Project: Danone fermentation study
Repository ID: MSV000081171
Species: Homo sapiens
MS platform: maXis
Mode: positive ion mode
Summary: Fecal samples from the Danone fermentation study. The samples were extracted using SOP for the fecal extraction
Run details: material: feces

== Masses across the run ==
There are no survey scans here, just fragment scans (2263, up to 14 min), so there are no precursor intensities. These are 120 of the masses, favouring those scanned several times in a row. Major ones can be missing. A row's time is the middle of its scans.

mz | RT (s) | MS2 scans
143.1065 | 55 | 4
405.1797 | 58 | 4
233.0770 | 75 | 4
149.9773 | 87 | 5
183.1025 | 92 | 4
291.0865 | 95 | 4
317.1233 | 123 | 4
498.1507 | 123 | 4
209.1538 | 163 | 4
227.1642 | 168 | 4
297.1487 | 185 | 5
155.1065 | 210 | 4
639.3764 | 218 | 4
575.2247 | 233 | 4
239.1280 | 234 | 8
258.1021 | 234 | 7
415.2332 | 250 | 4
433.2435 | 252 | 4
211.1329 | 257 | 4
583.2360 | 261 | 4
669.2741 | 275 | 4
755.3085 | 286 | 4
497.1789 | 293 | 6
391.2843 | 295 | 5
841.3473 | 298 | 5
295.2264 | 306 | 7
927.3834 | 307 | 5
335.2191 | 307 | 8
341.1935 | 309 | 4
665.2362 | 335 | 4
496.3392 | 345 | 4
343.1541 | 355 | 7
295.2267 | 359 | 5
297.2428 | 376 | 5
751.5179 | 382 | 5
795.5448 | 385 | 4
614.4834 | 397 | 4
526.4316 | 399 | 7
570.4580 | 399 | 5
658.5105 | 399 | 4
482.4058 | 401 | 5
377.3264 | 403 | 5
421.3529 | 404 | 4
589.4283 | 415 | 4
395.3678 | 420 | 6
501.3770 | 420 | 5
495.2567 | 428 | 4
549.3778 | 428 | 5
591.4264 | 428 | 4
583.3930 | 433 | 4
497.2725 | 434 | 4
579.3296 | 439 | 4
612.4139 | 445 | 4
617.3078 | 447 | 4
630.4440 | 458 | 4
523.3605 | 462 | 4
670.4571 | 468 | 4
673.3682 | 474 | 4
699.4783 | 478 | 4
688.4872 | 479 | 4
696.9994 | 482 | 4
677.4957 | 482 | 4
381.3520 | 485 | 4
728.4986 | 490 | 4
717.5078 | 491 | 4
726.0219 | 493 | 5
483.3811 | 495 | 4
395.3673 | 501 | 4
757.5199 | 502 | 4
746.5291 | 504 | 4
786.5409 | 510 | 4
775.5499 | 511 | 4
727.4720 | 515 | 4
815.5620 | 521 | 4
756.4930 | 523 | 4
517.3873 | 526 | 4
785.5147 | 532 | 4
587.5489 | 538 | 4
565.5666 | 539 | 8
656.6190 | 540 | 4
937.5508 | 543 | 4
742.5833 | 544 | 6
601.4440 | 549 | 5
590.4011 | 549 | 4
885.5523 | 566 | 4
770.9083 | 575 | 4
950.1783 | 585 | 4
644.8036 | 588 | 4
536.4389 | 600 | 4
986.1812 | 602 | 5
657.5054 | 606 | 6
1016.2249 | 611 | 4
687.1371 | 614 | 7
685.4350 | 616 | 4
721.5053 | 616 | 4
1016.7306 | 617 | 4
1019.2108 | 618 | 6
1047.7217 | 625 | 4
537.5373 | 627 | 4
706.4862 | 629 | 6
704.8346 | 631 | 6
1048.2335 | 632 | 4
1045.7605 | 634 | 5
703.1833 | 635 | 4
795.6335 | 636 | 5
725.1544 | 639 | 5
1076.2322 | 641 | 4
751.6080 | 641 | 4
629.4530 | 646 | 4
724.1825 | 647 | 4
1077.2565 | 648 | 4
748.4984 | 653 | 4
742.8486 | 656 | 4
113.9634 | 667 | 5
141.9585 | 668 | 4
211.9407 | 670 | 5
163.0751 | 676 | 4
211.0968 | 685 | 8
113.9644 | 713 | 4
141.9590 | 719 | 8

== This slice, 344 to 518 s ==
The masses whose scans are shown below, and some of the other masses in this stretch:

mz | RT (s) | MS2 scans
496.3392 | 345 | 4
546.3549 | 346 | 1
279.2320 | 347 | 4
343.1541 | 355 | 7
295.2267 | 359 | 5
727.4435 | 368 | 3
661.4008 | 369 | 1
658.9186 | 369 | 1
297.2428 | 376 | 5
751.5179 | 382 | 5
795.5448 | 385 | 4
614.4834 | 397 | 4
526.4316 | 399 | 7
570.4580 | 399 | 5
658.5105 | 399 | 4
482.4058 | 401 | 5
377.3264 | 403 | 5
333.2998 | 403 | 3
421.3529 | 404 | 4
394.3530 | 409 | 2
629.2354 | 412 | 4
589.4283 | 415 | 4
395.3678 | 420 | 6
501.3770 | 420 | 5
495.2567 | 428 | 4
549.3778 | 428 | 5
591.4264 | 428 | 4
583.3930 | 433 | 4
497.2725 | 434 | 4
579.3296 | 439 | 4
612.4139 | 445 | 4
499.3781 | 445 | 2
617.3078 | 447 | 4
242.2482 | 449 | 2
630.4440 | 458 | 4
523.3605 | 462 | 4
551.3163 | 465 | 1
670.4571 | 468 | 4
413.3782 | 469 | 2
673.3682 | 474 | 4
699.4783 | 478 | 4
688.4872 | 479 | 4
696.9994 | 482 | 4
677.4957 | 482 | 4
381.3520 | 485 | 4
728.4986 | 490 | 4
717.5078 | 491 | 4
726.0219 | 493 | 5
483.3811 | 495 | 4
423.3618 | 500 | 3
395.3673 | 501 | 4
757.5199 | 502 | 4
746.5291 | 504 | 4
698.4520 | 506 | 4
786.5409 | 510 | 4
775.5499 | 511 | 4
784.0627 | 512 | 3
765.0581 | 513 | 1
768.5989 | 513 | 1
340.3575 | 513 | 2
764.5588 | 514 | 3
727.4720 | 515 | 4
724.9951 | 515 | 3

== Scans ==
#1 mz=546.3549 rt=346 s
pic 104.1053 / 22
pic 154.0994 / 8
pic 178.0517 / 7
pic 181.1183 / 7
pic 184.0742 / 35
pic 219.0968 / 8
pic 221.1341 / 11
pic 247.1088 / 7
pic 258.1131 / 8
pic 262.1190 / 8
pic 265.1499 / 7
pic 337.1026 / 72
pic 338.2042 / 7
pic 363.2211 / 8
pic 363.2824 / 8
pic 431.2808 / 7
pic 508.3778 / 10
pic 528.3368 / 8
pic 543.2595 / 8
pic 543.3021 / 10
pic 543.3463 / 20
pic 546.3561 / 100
Composition C28H53NO7P+; not identified further.

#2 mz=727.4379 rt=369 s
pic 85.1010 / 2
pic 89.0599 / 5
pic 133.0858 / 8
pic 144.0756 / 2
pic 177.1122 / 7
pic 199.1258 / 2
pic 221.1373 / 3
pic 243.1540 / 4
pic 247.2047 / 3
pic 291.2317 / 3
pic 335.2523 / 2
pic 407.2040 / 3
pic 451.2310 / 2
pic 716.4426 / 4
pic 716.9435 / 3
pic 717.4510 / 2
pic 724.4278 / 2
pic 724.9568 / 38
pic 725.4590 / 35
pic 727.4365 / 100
Low-mass fragments fit 133.0858 C6H13O3+, 89.0599 C4H9O2+, 85.1010 C6H13+. No formula scored well. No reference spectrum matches.

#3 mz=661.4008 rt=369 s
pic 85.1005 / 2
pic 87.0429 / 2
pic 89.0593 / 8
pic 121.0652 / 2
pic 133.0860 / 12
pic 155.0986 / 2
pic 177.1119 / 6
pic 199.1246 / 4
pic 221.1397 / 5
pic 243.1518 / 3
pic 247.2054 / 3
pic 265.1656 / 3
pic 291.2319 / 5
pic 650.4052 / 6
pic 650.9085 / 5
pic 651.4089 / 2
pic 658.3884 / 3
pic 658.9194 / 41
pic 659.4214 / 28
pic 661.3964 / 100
Best ion formula, uncertain: C30H61O15+.

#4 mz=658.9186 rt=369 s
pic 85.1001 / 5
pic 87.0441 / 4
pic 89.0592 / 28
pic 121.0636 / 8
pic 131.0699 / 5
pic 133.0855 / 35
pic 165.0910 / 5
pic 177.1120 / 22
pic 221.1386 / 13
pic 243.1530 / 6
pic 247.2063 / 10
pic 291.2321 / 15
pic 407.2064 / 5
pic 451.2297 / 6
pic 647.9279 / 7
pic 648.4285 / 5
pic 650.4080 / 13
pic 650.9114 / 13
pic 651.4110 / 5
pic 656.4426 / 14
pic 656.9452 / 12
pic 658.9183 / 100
Low-mass fragments fit 89.0592 C4H9O2+, 87.0441 C4H7O2+, 85.1001 C6H13+. No formula scored well. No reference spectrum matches.

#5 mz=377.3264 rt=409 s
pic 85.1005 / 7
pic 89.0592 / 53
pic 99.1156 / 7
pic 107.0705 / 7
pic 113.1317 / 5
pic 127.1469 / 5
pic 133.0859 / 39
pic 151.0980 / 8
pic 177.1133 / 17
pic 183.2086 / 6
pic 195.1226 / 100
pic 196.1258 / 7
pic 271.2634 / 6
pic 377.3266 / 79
Composition C21H45O5+; not identified further. Likely class: Organooxygen compounds.
Annotated peaks:
377.3266: precursor
271.2634: C17H35O2+ (C4H10O3 lost)
195.1226: C8H19O5+ (C13H26 lost)
113.1317: C8H17+
107.0705: C4H11O3+
85.1005: C6H13+

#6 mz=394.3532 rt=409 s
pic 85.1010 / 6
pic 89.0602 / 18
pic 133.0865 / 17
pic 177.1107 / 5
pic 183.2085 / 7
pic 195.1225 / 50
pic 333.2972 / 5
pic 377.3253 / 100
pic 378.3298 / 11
C21H48NO5+; most likely C21H44O5 as [M+NH4]+. No structure assigned. Likely class: Organooxygen compounds.
Possible structures for C21H44O5 [M+NH4]+ (probability):
2-[2-[2-(2-tridecoxyethoxy)ethoxy]ethoxy]ethanol, CCCCCCCCCCCCCOCCOCCOCCOCCO (0.26)
2-[2-[2-[2-(11-methyldodecoxy)ethoxy]ethoxy]ethoxy]ethanol, CC(C)CCCCCCCCCCOCCOCCOCCOCCO (0.03)
not listed (0.71)
Annotated peaks:
377.3253: C21H45O5+ (NH3 lost)
195.1225: C8H19O5+ (C13H29N lost)
85.1010: C6H13+

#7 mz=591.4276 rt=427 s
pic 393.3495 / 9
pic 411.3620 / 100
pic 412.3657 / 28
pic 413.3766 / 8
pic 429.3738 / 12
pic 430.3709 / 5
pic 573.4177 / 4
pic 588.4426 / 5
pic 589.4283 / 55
C35H59O7+; most likely C35H58O7 as [M+H]+. No structure assigned.
Possible structures for C35H58O7 [M+H]+ (probability):
CCC(CCC(C)C1CCC2C3C(=O)C=C4CC(OC5OC(CO)C(O)C(O)C5O)CCC4(C)C3CCC12C)C(C)C (0.47)
not listed (0.53)
Annotated peaks:
429.3738: C29H49O2+ (C6H10O5 lost)
413.3766: C29H49O+ (C6H10O6 lost)
411.3620: C29H47O+ (C6H12O6 lost)
393.3495: C29H45+ (C6H14O7 lost)

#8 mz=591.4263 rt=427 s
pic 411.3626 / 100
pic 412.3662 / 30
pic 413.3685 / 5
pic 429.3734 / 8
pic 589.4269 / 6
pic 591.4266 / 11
C35H59O7+; most likely C35H58O7 as [M+H]+. No structure assigned.
Possible structures for C35H58O7 [M+H]+ (probability):
CCC(CCC(C)C1CCC2C3C(=O)C=C4CC(OC5OC(CO)C(O)C(O)C5O)CCC4(C)C3CCC12C)C(C)C (0.47)
not listed (0.53)
Annotated peaks:
591.4266: precursor
429.3734: C29H49O2+ (C6H10O5 lost)
411.3626: C29H47O+ (C6H12O6 lost)

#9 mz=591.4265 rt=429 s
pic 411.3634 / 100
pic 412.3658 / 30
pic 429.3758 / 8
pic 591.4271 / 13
C35H59O7+; most likely C35H58O7 as [M+H]+. No structure assigned.
Possible structures for C35H58O7 [M+H]+ (probability):
CCC(CCC(C)C1CCC2C3C(=O)C=C4CC(OC5OC(CO)C(O)C(O)C5O)CCC4(C)C3CCC12C)C(C)C (0.47)
not listed (0.53)
Annotated peaks:
591.4271: precursor
411.3634: C29H47O+ (C6H12O6 lost)

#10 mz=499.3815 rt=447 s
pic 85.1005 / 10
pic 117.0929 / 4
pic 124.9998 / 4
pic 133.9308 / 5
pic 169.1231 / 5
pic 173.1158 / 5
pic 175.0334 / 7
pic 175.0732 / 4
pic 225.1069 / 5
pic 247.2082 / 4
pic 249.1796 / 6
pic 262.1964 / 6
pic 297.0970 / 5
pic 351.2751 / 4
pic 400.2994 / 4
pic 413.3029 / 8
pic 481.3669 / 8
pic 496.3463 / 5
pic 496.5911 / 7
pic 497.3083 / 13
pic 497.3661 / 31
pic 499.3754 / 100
Low-mass fragments fit 85.1005 C6H13+. No formula scored well. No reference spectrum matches.

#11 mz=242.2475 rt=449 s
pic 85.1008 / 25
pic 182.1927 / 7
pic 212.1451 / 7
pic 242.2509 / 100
Composition C15H32NO+; not identified further.
Annotated peaks:
85.1008: C6H13+ (C9H19NO lost)

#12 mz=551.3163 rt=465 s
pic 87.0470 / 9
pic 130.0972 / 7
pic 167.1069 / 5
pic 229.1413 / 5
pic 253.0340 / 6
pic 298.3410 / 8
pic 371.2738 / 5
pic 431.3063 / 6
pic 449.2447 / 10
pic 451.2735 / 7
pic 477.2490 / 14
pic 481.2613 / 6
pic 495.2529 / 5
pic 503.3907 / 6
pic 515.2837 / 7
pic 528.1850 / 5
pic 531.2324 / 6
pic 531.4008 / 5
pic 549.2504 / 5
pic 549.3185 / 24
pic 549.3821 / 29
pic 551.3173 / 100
Neutral losses: C4H8 to 495.2529. Low-mass fragments fit 130.0972 C5H12N3O+. No formula scored well. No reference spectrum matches.

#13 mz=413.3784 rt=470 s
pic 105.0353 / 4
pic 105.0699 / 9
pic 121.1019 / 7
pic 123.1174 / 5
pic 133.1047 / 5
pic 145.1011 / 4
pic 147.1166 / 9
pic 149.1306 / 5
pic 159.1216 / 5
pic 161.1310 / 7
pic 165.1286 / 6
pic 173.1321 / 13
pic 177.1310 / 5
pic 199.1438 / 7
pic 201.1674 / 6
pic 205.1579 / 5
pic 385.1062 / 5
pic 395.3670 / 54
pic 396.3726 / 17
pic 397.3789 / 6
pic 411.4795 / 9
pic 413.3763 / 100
Composition C29H49O+; not identified further. Likely class: Steroids and steroid derivatives.
Possible structures for C29H48O [M+H]+ (probability):
CC(C)CCCC(C)C1CCC2C3=CC=C4C(C)(C)C(O)CCC4(C)C3CCC21C (0.08)
CC(C)CCCC(C)C1CCC2C3=CC=C4CCC(O)CCC4(C)C(CCC21C)C3 (0.06)
not listed (0.86)
Annotated peaks:
413.3763: precursor
395.3670: C29H47+ (H2O lost)
205.1579: C14H21O+
173.1321: C13H17+
147.1166: C11H15+
145.1011: C11H13+
123.1174: C9H15+
121.1019: C9H13+
105.0699: C8H9+

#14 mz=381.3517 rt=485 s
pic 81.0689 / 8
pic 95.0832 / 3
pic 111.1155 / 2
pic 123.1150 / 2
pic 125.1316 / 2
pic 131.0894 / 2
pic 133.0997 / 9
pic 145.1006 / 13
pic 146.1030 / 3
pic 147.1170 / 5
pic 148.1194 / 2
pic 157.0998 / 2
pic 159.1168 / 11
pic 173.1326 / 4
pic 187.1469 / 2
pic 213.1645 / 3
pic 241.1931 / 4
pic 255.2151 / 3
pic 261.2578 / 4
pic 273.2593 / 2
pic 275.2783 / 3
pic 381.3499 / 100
Composition C28H45+; not identified further. Likely class: Steroids and steroid derivatives.
Annotated peaks:
381.3499: precursor
261.2578: C19H33+ (C9H12 lost)
213.1645: C16H21+ (C12H24 lost)
187.1469: C14H19+ (C14H26 lost)
173.1326: C13H17+
159.1168: C12H15+
147.1170: C11H15+
145.1006: C11H13+
125.1316: C9H17+
81.0689: C6H9+

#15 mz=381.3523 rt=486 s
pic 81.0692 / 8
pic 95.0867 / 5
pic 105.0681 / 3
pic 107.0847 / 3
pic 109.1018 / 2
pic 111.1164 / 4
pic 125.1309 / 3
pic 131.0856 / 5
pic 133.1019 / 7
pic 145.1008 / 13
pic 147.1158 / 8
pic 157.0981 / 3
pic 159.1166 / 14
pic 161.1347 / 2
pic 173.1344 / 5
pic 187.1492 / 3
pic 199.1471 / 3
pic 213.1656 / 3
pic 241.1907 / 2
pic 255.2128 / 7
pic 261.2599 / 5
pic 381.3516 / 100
Composition C28H45+; not identified further. Likely class: Steroids and steroid derivatives.
Annotated peaks:
381.3516: precursor
199.1471: C15H19+ (C13H26 lost)
159.1166: C12H15+
147.1158: C11H15+
145.1008: C11H13+
133.1019: C10H13+
131.0856: C10H11+
111.1164: C8H15+
109.1018: C8H13+
107.0847: C8H11+
81.0692: C6H9+

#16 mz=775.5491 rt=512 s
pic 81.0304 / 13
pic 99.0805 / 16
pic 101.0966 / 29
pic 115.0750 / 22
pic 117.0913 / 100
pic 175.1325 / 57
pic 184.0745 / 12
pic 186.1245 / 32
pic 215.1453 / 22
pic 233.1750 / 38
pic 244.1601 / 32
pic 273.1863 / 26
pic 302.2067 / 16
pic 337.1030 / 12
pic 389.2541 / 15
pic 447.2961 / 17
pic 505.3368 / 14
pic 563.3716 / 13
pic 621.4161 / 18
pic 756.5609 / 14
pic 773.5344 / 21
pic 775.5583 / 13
Low-mass fragments fit 117.0913 C6H13O2+, 101.0966 C6H13O+, 99.0805 C6H11O+. No formula scored well. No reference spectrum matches.

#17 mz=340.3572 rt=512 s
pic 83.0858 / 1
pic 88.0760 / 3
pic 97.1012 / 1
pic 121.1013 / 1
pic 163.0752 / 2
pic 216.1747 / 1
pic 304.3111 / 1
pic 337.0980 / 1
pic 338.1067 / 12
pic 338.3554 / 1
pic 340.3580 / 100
Best ion formula, uncertain: C22H46NO+.

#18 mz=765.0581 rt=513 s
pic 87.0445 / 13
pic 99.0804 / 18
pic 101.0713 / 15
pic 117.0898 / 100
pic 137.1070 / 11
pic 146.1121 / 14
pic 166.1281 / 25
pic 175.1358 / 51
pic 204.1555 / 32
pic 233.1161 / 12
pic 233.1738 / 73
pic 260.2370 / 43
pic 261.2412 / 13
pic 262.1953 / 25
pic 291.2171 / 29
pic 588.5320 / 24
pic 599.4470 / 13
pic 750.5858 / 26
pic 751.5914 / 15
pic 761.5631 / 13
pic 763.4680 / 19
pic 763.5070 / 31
Low-mass fragments fit 137.1070 C8H13N2+, 101.0713 C4H9N2O+, 99.0804 C6H11O+, 87.0445 C4H7O2+. No formula scored well. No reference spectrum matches.

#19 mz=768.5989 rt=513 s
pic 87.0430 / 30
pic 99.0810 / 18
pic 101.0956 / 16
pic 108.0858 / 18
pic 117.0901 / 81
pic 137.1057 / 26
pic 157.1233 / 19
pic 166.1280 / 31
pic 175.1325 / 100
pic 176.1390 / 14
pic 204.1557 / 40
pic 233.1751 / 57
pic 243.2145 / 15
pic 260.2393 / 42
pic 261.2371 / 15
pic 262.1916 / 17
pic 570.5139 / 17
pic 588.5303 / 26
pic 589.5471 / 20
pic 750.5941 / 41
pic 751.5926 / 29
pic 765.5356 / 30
Composition C44H82NO9+; not identified further. This scan alone may not settle the call.

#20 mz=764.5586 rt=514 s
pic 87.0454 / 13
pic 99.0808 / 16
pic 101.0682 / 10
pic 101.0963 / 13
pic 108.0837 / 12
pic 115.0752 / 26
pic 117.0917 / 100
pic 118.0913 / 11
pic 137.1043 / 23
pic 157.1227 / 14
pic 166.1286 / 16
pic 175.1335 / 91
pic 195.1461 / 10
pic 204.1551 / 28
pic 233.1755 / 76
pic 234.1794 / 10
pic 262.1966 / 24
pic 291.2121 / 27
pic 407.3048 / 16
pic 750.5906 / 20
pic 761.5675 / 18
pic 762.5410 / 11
A weak lead: PC 36:4, C44H80NO8P, [M+H-H2O]+. This scan alone may not settle the call.
Annotated peaks:
233.1755: C12H25O4+
175.1335: C9H19O3+
157.1227: C9H17O2+
117.0917: C6H13O2+
115.0752: C6H11O2+
101.0963: C6H13O+
99.0808: C6H11O+

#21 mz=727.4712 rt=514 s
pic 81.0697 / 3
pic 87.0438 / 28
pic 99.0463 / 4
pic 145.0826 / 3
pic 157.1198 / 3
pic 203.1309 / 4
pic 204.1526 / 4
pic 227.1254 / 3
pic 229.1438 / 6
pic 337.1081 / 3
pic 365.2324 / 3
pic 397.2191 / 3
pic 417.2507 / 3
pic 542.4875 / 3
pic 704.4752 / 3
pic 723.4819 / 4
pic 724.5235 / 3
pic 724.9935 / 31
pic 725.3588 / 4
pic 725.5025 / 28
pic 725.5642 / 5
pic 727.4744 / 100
Low-mass fragments fit 87.0438 C4H7O2+, 81.0697 C6H9+. No formula scored well. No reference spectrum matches.

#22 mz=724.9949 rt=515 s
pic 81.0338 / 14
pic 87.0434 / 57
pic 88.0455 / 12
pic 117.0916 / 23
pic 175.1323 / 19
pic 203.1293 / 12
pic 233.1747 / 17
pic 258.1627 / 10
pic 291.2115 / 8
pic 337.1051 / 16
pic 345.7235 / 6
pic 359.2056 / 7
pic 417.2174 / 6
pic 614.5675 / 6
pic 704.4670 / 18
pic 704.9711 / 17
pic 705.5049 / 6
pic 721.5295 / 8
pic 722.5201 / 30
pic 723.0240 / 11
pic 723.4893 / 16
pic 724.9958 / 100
Low-mass fragments fit 117.0916 C6H13O2+, 87.0434 C4H7O2+, 81.0338 C5H5O+. No formula scored well. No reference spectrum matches.

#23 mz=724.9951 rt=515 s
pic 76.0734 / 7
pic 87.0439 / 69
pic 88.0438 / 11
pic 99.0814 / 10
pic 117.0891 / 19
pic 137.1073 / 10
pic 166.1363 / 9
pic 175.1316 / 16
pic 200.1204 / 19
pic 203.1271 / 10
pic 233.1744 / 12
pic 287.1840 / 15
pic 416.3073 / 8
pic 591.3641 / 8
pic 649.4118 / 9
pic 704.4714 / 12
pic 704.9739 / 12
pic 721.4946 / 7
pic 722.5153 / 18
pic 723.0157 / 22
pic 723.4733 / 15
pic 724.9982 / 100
Low-mass fragments fit 137.1073 C8H13N2+, 87.0439 C4H7O2+. No formula scored well. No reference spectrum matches.

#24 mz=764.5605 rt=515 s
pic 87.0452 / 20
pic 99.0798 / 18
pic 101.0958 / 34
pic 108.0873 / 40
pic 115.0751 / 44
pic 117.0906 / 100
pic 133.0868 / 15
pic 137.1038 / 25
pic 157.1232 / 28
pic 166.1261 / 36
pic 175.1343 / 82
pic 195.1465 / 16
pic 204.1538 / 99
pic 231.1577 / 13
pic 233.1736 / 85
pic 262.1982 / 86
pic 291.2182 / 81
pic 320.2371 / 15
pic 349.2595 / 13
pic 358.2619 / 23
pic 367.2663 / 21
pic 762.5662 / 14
A weak lead: PC 36:4, C44H80NO8P, [M+H-H2O]+. This scan alone may not settle the call.
Annotated peaks:
320.2371: C23H30N+
291.2182: C18H29NO2+•
233.1736: C12H25O4+
231.1577: C12H23O4+
175.1343: C12H17N+•
117.0906: C6H13O2+
115.0751: C6H11O2+
101.0958: C6H13O+
99.0798: C6H11O+

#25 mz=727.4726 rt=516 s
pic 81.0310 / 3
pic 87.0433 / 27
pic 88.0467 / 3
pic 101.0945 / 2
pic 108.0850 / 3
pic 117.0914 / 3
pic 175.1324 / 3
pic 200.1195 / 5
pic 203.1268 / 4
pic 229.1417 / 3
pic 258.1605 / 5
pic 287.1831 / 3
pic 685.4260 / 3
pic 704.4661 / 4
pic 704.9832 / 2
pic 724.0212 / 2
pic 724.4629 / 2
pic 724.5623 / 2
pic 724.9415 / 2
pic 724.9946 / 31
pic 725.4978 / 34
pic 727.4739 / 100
Low-mass fragments fit 117.0914 C6H13O2+, 87.0433 C4H7O2+. No formula scored well. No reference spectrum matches.

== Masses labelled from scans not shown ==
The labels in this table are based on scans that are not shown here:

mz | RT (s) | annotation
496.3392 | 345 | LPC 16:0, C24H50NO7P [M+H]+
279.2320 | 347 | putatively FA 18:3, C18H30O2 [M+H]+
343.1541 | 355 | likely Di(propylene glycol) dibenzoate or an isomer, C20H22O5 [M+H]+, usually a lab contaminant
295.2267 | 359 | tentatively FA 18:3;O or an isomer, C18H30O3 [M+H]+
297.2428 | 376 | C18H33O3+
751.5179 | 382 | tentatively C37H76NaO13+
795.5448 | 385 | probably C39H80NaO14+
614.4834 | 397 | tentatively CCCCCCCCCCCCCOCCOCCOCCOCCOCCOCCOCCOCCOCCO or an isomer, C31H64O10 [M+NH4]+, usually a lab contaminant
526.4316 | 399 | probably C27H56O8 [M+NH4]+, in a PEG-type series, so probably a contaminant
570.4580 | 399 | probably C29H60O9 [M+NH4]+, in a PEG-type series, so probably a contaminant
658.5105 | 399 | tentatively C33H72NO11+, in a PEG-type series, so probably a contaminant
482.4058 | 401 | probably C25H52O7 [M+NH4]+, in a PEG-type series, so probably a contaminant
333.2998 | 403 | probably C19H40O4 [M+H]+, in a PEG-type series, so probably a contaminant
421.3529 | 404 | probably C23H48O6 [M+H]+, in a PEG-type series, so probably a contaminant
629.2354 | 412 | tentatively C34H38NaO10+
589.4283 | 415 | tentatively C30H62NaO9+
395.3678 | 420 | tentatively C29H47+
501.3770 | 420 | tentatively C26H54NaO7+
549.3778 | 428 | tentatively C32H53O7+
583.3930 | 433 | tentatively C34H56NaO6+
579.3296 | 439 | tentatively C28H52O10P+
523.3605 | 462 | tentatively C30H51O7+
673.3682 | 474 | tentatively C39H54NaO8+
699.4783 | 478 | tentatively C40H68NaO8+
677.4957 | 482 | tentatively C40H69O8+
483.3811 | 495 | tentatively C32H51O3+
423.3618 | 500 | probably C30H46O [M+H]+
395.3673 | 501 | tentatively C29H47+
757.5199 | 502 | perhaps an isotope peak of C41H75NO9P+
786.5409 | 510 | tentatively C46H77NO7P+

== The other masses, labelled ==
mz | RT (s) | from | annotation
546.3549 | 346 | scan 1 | probably C28H53NO7P+
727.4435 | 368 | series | likely an ethoxylated polymer, one of a series 44.026 Da apart in neutral mass
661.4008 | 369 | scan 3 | tentatively C30H61O15+, in a PEG-type series, so probably a contaminant
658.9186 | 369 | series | likely an ethoxylated polymer, one of a series 44.026 Da apart in neutral mass
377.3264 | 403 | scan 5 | C21H45O5+, in a PEG-type series, so probably a contaminant
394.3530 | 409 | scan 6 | probably C21H44O5 [M+NH4]+, in a PEG-type series, so probably a contaminant
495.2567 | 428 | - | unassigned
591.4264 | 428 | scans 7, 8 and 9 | probably C35H58O7 [M+H]+
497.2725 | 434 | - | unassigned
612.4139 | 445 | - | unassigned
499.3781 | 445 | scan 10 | unassigned
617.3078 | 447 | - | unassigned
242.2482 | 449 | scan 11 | C15H32NO+
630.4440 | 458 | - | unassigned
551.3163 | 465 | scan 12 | unassigned
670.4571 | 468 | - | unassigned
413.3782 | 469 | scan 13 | C29H49O+
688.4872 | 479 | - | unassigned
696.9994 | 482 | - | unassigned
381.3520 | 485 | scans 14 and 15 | C28H45+
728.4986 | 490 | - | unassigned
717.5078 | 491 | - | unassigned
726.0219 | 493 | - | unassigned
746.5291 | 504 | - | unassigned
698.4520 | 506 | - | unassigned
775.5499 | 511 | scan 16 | unassigned
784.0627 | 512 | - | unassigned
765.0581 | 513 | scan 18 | unassigned
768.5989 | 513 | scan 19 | probably C44H82NO9+
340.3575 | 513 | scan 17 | tentatively C22H46NO+
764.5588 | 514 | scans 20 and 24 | tentatively PC 36:4, C44H80NO8P [M+H-H2O]+
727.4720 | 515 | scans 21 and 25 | unassigned
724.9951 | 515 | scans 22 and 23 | unassigned